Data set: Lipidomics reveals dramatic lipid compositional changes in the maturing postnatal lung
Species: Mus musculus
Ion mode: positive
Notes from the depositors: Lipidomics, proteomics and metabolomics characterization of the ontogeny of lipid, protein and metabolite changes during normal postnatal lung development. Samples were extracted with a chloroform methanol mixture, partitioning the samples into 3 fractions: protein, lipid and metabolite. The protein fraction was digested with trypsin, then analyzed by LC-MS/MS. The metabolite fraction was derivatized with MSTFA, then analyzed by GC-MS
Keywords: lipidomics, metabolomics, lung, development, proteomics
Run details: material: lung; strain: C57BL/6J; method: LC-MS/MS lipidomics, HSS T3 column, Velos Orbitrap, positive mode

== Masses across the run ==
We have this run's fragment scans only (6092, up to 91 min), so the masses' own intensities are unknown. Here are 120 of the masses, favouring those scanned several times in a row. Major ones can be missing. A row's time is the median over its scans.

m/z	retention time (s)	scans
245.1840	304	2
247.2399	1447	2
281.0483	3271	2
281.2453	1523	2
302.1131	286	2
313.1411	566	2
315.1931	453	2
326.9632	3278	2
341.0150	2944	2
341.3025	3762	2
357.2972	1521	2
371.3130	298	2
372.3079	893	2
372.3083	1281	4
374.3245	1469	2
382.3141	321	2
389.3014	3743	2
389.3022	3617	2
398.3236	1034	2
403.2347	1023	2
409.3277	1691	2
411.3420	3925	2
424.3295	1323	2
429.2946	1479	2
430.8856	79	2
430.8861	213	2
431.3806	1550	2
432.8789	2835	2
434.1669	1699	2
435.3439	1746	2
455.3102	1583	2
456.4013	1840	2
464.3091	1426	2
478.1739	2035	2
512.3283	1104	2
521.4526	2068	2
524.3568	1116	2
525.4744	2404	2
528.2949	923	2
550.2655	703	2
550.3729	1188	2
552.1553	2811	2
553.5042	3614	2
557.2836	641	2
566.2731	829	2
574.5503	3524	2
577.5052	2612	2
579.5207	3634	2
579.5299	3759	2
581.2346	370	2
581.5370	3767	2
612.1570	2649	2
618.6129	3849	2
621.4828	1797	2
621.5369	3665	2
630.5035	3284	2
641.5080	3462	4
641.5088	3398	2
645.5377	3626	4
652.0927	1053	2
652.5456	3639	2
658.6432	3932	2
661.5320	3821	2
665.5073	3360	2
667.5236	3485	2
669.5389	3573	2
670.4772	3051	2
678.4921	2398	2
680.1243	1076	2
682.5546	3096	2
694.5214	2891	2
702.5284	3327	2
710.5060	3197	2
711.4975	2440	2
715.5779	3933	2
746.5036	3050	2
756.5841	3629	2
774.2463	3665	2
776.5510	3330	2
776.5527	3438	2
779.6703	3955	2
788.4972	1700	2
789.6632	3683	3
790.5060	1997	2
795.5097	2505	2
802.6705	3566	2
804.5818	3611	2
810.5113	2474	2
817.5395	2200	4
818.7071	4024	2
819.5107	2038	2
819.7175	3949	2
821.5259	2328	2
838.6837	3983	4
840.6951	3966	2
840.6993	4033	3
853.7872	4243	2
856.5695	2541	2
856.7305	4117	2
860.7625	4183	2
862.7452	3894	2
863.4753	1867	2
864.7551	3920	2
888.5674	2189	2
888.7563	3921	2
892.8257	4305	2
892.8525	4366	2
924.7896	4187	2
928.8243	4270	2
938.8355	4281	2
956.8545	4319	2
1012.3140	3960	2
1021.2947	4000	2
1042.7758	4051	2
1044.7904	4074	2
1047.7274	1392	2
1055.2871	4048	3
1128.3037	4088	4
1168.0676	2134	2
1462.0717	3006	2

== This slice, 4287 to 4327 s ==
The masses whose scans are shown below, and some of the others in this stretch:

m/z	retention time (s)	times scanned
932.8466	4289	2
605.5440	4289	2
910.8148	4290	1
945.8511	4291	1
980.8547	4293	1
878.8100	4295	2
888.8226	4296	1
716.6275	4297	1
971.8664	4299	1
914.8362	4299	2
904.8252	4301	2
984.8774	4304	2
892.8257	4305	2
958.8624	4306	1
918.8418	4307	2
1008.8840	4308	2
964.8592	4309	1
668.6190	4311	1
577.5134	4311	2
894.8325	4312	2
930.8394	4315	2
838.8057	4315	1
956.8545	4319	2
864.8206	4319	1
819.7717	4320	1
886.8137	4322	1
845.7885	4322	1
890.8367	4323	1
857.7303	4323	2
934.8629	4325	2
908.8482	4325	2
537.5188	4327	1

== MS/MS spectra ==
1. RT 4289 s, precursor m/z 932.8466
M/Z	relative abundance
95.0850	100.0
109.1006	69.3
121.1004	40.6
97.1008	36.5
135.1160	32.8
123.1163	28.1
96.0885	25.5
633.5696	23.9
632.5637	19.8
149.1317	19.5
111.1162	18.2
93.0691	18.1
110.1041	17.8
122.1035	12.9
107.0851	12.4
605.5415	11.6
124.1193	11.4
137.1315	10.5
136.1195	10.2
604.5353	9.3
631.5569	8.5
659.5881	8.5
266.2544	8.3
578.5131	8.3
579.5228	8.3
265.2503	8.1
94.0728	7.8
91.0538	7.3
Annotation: By mass alone: 149.1317 C11H17+, 137.1315 C10H17+, 135.1160 C10H15+, 123.1163 C9H15+, 121.1004 C9H13+, 111.1162 C8H15+, 109.1006 C8H13+, 107.0851 C8H11+, 97.1008 C7H13+, 95.0850 C7H11+, 93.0691 C7H9+, 91.0538 C7H7+.

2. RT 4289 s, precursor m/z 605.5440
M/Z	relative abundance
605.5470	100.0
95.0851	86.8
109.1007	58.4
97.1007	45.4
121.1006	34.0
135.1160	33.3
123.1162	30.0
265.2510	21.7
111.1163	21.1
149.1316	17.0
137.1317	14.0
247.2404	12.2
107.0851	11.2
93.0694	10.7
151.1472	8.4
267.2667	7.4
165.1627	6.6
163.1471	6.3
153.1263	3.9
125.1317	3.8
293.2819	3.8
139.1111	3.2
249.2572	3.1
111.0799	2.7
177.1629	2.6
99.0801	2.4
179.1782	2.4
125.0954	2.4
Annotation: Likely formula C39H74O5 ([M+H-H2O]+, ion C39H73O4+). Likely class: Glycerolipids.
Peak assignments: 93.0694 C7H9+; 95.0851 C7H11+; 97.1007 C7H13+; 107.0851 C8H11+; 109.1007 C8H13+; 111.1163 C8H15+; 121.1006 C9H13+; 123.1162 C9H15+; 125.1317 C9H17+; 135.1160 C10H15+; 137.1317 C10H17+; 149.1316 C11H17+; 151.1472 C11H19+; 153.1263 C10H17O+; 163.1471 C12H19+; 165.1627 C12H21+; 247.2404 C18H31+; 265.2510 C18H33O+; 267.2667 C18H35O+; 293.2819 C20H37O+; 605.5470 C39H73O4+ precursor

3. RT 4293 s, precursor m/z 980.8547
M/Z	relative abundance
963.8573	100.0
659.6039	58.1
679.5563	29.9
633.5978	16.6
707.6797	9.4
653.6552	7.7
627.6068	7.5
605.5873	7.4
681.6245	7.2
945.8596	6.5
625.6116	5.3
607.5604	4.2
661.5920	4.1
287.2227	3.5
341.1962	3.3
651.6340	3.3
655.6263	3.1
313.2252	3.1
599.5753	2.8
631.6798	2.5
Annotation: The ion is C63H114NO6+.
Peak assignments: 607.5604 C39H75O4+; 627.6068 C43H79O2+; 653.6552 C46H85O+; 963.8573 C63H113NO5+•

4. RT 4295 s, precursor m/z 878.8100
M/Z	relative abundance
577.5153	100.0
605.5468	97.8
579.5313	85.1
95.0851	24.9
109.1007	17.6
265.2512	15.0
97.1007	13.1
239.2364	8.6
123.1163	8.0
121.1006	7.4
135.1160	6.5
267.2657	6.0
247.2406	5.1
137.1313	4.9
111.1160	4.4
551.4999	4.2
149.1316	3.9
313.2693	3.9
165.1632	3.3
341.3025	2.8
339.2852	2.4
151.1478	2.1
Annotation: triacylglycerol; TG 52:1; C55H104O6; [M+NH4]+.
Peak assignments: 95.0851 C7H11+; 97.1007 C7H13+; 109.1007 C8H13+; 111.1160 C8H15+; 121.1006 C9H13+; 123.1163 C9H15+; 135.1160 C10H15+; 137.1313 C10H17+; 239.2364 C16H31O+; 247.2406 C18H31+; 265.2512 C18H33O+; 267.2657 C18H35O+; 551.4999 C35H67O4+; 577.5153 C37H69O4+; 579.5313 C37H71O4+; 605.5468 C39H73O4+

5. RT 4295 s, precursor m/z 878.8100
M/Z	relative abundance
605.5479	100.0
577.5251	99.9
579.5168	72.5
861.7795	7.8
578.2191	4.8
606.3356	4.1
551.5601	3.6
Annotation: The ion is C55H108NO6+. Likely class: Glycerolipids.
Peak assignments: 605.5479 C39H73O4+

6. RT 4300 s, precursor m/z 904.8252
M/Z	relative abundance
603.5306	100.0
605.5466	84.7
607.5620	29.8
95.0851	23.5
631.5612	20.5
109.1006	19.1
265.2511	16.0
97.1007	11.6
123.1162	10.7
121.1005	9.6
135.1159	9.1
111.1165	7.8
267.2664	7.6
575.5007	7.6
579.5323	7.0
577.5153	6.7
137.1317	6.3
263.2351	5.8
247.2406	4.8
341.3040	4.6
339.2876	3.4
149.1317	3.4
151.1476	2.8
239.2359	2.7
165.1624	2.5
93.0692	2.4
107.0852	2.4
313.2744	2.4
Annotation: [M+NH4]+ of TG 54:2, C57H106O6 (rule-based lipid annotation).
Peak assignments: 95.0851 C7H11+; 97.1007 C7H13+; 109.1006 C8H13+; 111.1165 C8H15+; 121.1005 C9H13+; 123.1162 C9H15+; 135.1159 C10H15+; 137.1317 C10H17+; 247.2406 C18H31+; 263.2351 C18H31O+; 265.2511 C18H33O+; 267.2664 C18H35O+; 341.3040 C21H41O3+; 575.5007 C37H67O4+; 577.5153 C37H69O4+; 579.5323 C37H71O4+; 603.5306 C39H71O4+; 605.5466 C39H73O4+; 607.5620 C39H75O4+; 631.5612 C41H75O4+

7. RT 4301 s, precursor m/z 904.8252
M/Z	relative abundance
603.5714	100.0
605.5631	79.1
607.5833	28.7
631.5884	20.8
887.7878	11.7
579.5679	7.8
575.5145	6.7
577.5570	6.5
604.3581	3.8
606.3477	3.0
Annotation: The ion is C57H110NO6+. This scan alone may not settle the call.

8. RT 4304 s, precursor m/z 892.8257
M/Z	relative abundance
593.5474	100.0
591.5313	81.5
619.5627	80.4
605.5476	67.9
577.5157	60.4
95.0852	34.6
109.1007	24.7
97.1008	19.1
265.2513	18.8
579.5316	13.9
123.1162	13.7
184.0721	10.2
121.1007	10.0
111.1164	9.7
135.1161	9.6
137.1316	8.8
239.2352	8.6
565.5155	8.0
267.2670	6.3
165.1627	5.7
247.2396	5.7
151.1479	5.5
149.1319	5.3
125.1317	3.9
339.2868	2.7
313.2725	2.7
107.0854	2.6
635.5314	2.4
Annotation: [M+NH4]+ of TG 53:1, C56H106O6 (rule-based lipid annotation).
Peak assignments: 95.0852 C7H11+; 97.1008 C7H13+; 109.1007 C8H13+; 111.1164 C8H15+; 121.1007 C9H13+; 123.1162 C9H15+; 135.1161 C10H15+; 137.1316 C10H17+; 149.1319 C11H17+; 151.1479 C11H19+; 165.1627 C12H21+; 239.2352 C16H31O+; 247.2396 C18H31+; 265.2513 C18H33O+; 267.2670 C18H35O+; 565.5155 C36H69O4+; 577.5157 C37H69O4+; 579.5316 C37H71O4+; 591.5313 C38H71O4+; 593.5474 C38H73O4+; 605.5476 C39H73O4+; 619.5627 C40H75O4+

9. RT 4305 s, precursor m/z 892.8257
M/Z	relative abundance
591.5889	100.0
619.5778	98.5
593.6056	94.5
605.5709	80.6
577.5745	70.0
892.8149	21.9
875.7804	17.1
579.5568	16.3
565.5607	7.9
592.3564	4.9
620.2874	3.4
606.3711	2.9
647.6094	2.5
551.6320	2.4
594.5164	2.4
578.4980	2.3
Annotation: Best ion formula, uncertain: C56H110NO6+.

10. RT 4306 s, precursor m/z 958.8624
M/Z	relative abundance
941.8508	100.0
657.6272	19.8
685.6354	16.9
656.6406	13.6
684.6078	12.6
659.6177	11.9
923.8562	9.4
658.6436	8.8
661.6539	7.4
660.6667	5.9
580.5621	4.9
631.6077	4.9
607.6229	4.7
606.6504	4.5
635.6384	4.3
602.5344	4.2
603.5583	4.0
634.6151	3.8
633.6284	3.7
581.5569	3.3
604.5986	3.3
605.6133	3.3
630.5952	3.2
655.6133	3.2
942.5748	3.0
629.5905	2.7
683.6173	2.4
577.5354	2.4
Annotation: Best ion formula, uncertain: C61H114NO6+. What was isolated is the M+2 isotope of that ion.

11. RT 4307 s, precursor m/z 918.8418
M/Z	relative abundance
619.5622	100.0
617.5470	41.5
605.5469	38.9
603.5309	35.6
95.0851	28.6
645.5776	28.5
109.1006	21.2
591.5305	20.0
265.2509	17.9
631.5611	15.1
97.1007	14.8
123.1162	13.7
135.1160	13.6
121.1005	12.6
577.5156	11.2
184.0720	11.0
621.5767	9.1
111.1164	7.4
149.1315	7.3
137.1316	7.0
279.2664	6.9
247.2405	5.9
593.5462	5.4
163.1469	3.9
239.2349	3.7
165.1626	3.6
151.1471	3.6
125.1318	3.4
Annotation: triacylglycerol; TG 55:2; C58H108O6; [M+NH4]+.
Peak assignments: 95.0851 C7H11+; 97.1007 C7H13+; 109.1006 C8H13+; 111.1164 C8H15+; 121.1005 C9H13+; 123.1162 C9H15+; 135.1160 C10H15+; 137.1316 C10H17+; 149.1315 C11H17+; 247.2405 C18H31+; 265.2509 C18H33O+; 279.2664 C19H35O+; 577.5156 C37H69O4+; 591.5305 C38H71O4+; 593.5462 C38H73O4+; 603.5309 C39H71O4+; 605.5469 C39H73O4+; 617.5470 C40H73O4+; 619.5622 C40H75O4+; 621.5767 C40H77O4+; 631.5611 C41H75O4+; 645.5776 C42H77O4+

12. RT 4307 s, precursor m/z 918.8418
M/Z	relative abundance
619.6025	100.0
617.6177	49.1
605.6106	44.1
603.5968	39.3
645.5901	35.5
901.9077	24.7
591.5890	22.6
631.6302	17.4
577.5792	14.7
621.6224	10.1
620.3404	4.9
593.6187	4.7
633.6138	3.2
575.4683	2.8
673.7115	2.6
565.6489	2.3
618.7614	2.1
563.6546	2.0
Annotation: Best ion formula, uncertain: C58H112NO6+. This scan alone may not settle the call.

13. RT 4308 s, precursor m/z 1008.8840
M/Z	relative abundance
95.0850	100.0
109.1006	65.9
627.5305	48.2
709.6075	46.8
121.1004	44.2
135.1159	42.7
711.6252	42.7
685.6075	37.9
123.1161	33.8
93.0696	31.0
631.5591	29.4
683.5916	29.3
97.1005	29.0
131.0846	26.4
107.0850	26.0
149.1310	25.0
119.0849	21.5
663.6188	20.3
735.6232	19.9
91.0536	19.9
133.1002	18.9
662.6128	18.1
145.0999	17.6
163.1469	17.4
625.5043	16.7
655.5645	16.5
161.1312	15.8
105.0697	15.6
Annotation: [M+NH4]+ of TG 62:6, C65H114O6 (rule-based lipid annotation). Only the total of carbons and double bonds is known.
Peak assignments: 91.0536 C7H7+; 93.0696 C7H9+; 95.0850 C7H11+; 97.1005 C7H13+; 105.0697 C8H9+; 107.0850 C8H11+; 109.1006 C8H13+; 119.0849 C9H11+; 121.1004 C9H13+; 123.1161 C9H15+; 131.0846 C10H11+; 133.1002 C10H13+; 135.1159 C10H15+; 145.0999 C11H13+; 149.1310 C11H17+; 161.1312 C12H17+; 163.1469 C12H19+; 625.5043 C40H67NO4+•; 627.5305 C41H71O4+; 655.5645 C43H75O4+; 683.5916 C45H79O4+; 685.6075 C45H81O4+; 709.6075 C47H81O4+; 711.6252 C47H83O4+; 735.6232 C49H83O4+

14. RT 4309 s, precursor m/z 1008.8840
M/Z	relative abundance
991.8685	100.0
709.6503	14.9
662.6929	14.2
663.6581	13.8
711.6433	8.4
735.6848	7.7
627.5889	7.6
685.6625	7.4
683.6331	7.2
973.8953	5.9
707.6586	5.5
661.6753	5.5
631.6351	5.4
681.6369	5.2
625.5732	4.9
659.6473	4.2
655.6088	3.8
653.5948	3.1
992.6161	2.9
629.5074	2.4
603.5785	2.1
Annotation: Best ion formula, uncertain: C65H118NO6+.

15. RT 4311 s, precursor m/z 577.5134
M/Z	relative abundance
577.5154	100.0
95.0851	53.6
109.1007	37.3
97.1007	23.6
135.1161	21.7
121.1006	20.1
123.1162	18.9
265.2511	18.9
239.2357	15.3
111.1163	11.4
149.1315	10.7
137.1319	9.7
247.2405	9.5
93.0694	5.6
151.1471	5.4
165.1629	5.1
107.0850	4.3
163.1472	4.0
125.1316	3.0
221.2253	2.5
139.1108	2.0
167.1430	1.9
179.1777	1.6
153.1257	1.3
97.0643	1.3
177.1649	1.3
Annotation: The ion is C37H69O4+. Likely class: Glycerolipids.
Peak assignments: 93.0694 C7H9+; 95.0851 C7H11+; 97.1007 C7H13+; 107.0850 C8H11+; 109.1007 C8H13+; 111.1163 C8H15+; 121.1006 C9H13+; 123.1162 C9H15+; 125.1316 C9H17+; 135.1161 C10H15+; 137.1319 C10H17+; 149.1315 C11H17+; 151.1471 C11H19+; 163.1472 C12H19+; 165.1629 C12H21+; 221.2253 C16H29+; 239.2357 C16H31O+; 247.2405 C18H31+; 265.2511 C18H33O+; 577.5154 C37H69O4+ precursor

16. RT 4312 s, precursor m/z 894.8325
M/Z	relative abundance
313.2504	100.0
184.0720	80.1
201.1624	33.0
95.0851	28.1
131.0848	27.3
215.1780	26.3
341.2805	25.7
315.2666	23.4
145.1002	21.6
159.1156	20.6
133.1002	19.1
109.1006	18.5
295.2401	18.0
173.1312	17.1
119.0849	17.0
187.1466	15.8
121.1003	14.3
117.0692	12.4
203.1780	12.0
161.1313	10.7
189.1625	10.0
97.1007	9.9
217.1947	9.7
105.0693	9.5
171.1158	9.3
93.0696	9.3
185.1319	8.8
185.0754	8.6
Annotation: By mass alone: 173.1312 C13H17+, 171.1158 C13H15+, 161.1313 C12H17+, 159.1156 C12H15+, 145.1002 C11H13+, 133.1002 C10H13+, 131.0848 C10H11+, 121.1003 C9H13+, 119.0849 C9H11+, 117.0692 C9H9+, 109.1006 C8H13+, 105.0693 C8H9+, 97.1007 C7H13+, 95.0851 C7H11+, 93.0696 C7H9+.

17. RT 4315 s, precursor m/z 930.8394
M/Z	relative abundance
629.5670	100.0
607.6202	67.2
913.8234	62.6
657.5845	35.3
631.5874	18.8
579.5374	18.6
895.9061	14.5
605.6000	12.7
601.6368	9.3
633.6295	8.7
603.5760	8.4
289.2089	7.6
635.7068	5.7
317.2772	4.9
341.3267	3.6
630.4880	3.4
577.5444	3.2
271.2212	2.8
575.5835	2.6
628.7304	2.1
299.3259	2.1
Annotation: The ion is C59H112NO6+. Likely class: Glycerolipids.
Peak assignments: 629.5670 C38H77O6+; 631.5874 C41H77NO3+•

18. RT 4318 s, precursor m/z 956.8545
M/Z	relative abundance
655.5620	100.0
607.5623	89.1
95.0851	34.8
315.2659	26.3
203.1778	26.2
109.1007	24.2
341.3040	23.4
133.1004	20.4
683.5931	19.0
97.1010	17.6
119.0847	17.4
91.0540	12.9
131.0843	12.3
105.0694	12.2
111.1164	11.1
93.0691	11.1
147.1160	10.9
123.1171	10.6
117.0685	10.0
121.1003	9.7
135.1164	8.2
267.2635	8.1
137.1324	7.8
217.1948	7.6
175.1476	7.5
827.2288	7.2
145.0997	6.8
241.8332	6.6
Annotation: Lipid: TG 58:4 (C61H110O6, [M+NH4]+).
Peak assignments: 91.0540 C7H7+; 93.0691 C7H9+; 95.0851 C7H11+; 97.1010 C7H13+; 105.0694 C8H9+; 109.1007 C8H13+; 111.1164 C8H15+; 117.0685 C9H9+; 119.0847 C9H11+; 121.1003 C9H13+; 123.1171 C9H15+; 131.0843 C10H11+; 133.1004 C10H13+; 135.1164 C10H15+; 137.1324 C10H17+; 145.0997 C11H13+; 147.1160 C11H15+; 175.1476 C13H19+; 203.1778 C15H23+; 217.1948 C16H25+; 315.2659 C22H35O+; 341.3040 C21H41O3+; 607.5623 C39H75O4+; 655.5620 C43H75O4+; 683.5931 C45H79O4+

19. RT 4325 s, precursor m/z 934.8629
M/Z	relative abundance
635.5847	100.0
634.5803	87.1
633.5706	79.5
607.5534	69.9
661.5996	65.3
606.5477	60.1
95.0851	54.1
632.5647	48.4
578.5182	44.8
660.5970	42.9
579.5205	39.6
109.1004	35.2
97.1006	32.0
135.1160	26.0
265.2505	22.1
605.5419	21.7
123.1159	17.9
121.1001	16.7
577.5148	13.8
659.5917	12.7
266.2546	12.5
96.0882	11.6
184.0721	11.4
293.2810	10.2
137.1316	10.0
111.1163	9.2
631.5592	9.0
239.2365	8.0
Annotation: By mass alone: 137.1316 C10H17+, 135.1160 C10H15+, 123.1159 C9H15+, 121.1001 C9H13+, 111.1163 C8H15+, 109.1004 C8H13+, 97.1006 C7H13+, 95.0851 C7H11+.

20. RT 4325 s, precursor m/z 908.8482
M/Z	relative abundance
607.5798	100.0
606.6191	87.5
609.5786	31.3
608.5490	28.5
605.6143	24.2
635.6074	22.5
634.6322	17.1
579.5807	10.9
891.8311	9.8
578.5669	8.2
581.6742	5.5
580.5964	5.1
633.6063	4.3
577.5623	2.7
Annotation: Best ion formula, uncertain: C57H112NO6+. What was isolated is the M+2 isotope of that ion.

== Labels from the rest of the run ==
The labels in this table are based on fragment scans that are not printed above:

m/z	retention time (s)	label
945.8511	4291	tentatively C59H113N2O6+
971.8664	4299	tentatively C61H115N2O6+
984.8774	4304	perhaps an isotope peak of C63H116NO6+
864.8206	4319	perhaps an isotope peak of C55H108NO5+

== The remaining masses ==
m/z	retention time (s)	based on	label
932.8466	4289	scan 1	not assigned
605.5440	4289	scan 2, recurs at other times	probably C39H74O5 [M+H-H2O]+ (perhaps background, or a peak's tail)
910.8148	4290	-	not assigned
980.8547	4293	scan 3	C63H114NO6+
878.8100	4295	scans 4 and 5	TG 52:1, C55H104O6 [M+NH4]+
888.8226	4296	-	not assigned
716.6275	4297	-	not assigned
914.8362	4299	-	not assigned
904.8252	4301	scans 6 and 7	TG 54:2, C57H106O6 [M+NH4]+
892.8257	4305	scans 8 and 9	TG 53:1, C56H106O6 [M+NH4]+
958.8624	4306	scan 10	perhaps an isotope peak of C61H114NO6+
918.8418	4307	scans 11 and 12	TG 55:2, C58H108O6 [M+NH4]+
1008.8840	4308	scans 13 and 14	TG 62:6, C65H114O6 [M+NH4]+
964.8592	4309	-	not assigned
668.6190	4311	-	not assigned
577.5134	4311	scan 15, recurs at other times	C37H69O4+ (perhaps background, or a peak's tail)
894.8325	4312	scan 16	not assigned
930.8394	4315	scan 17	C59H112NO6+
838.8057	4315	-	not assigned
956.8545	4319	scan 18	TG 58:4, C61H110O6 [M+NH4]+
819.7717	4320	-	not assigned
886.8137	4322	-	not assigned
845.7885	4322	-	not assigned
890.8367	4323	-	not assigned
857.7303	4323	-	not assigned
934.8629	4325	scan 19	not assigned
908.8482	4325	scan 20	perhaps an isotope peak of C57H112NO6+
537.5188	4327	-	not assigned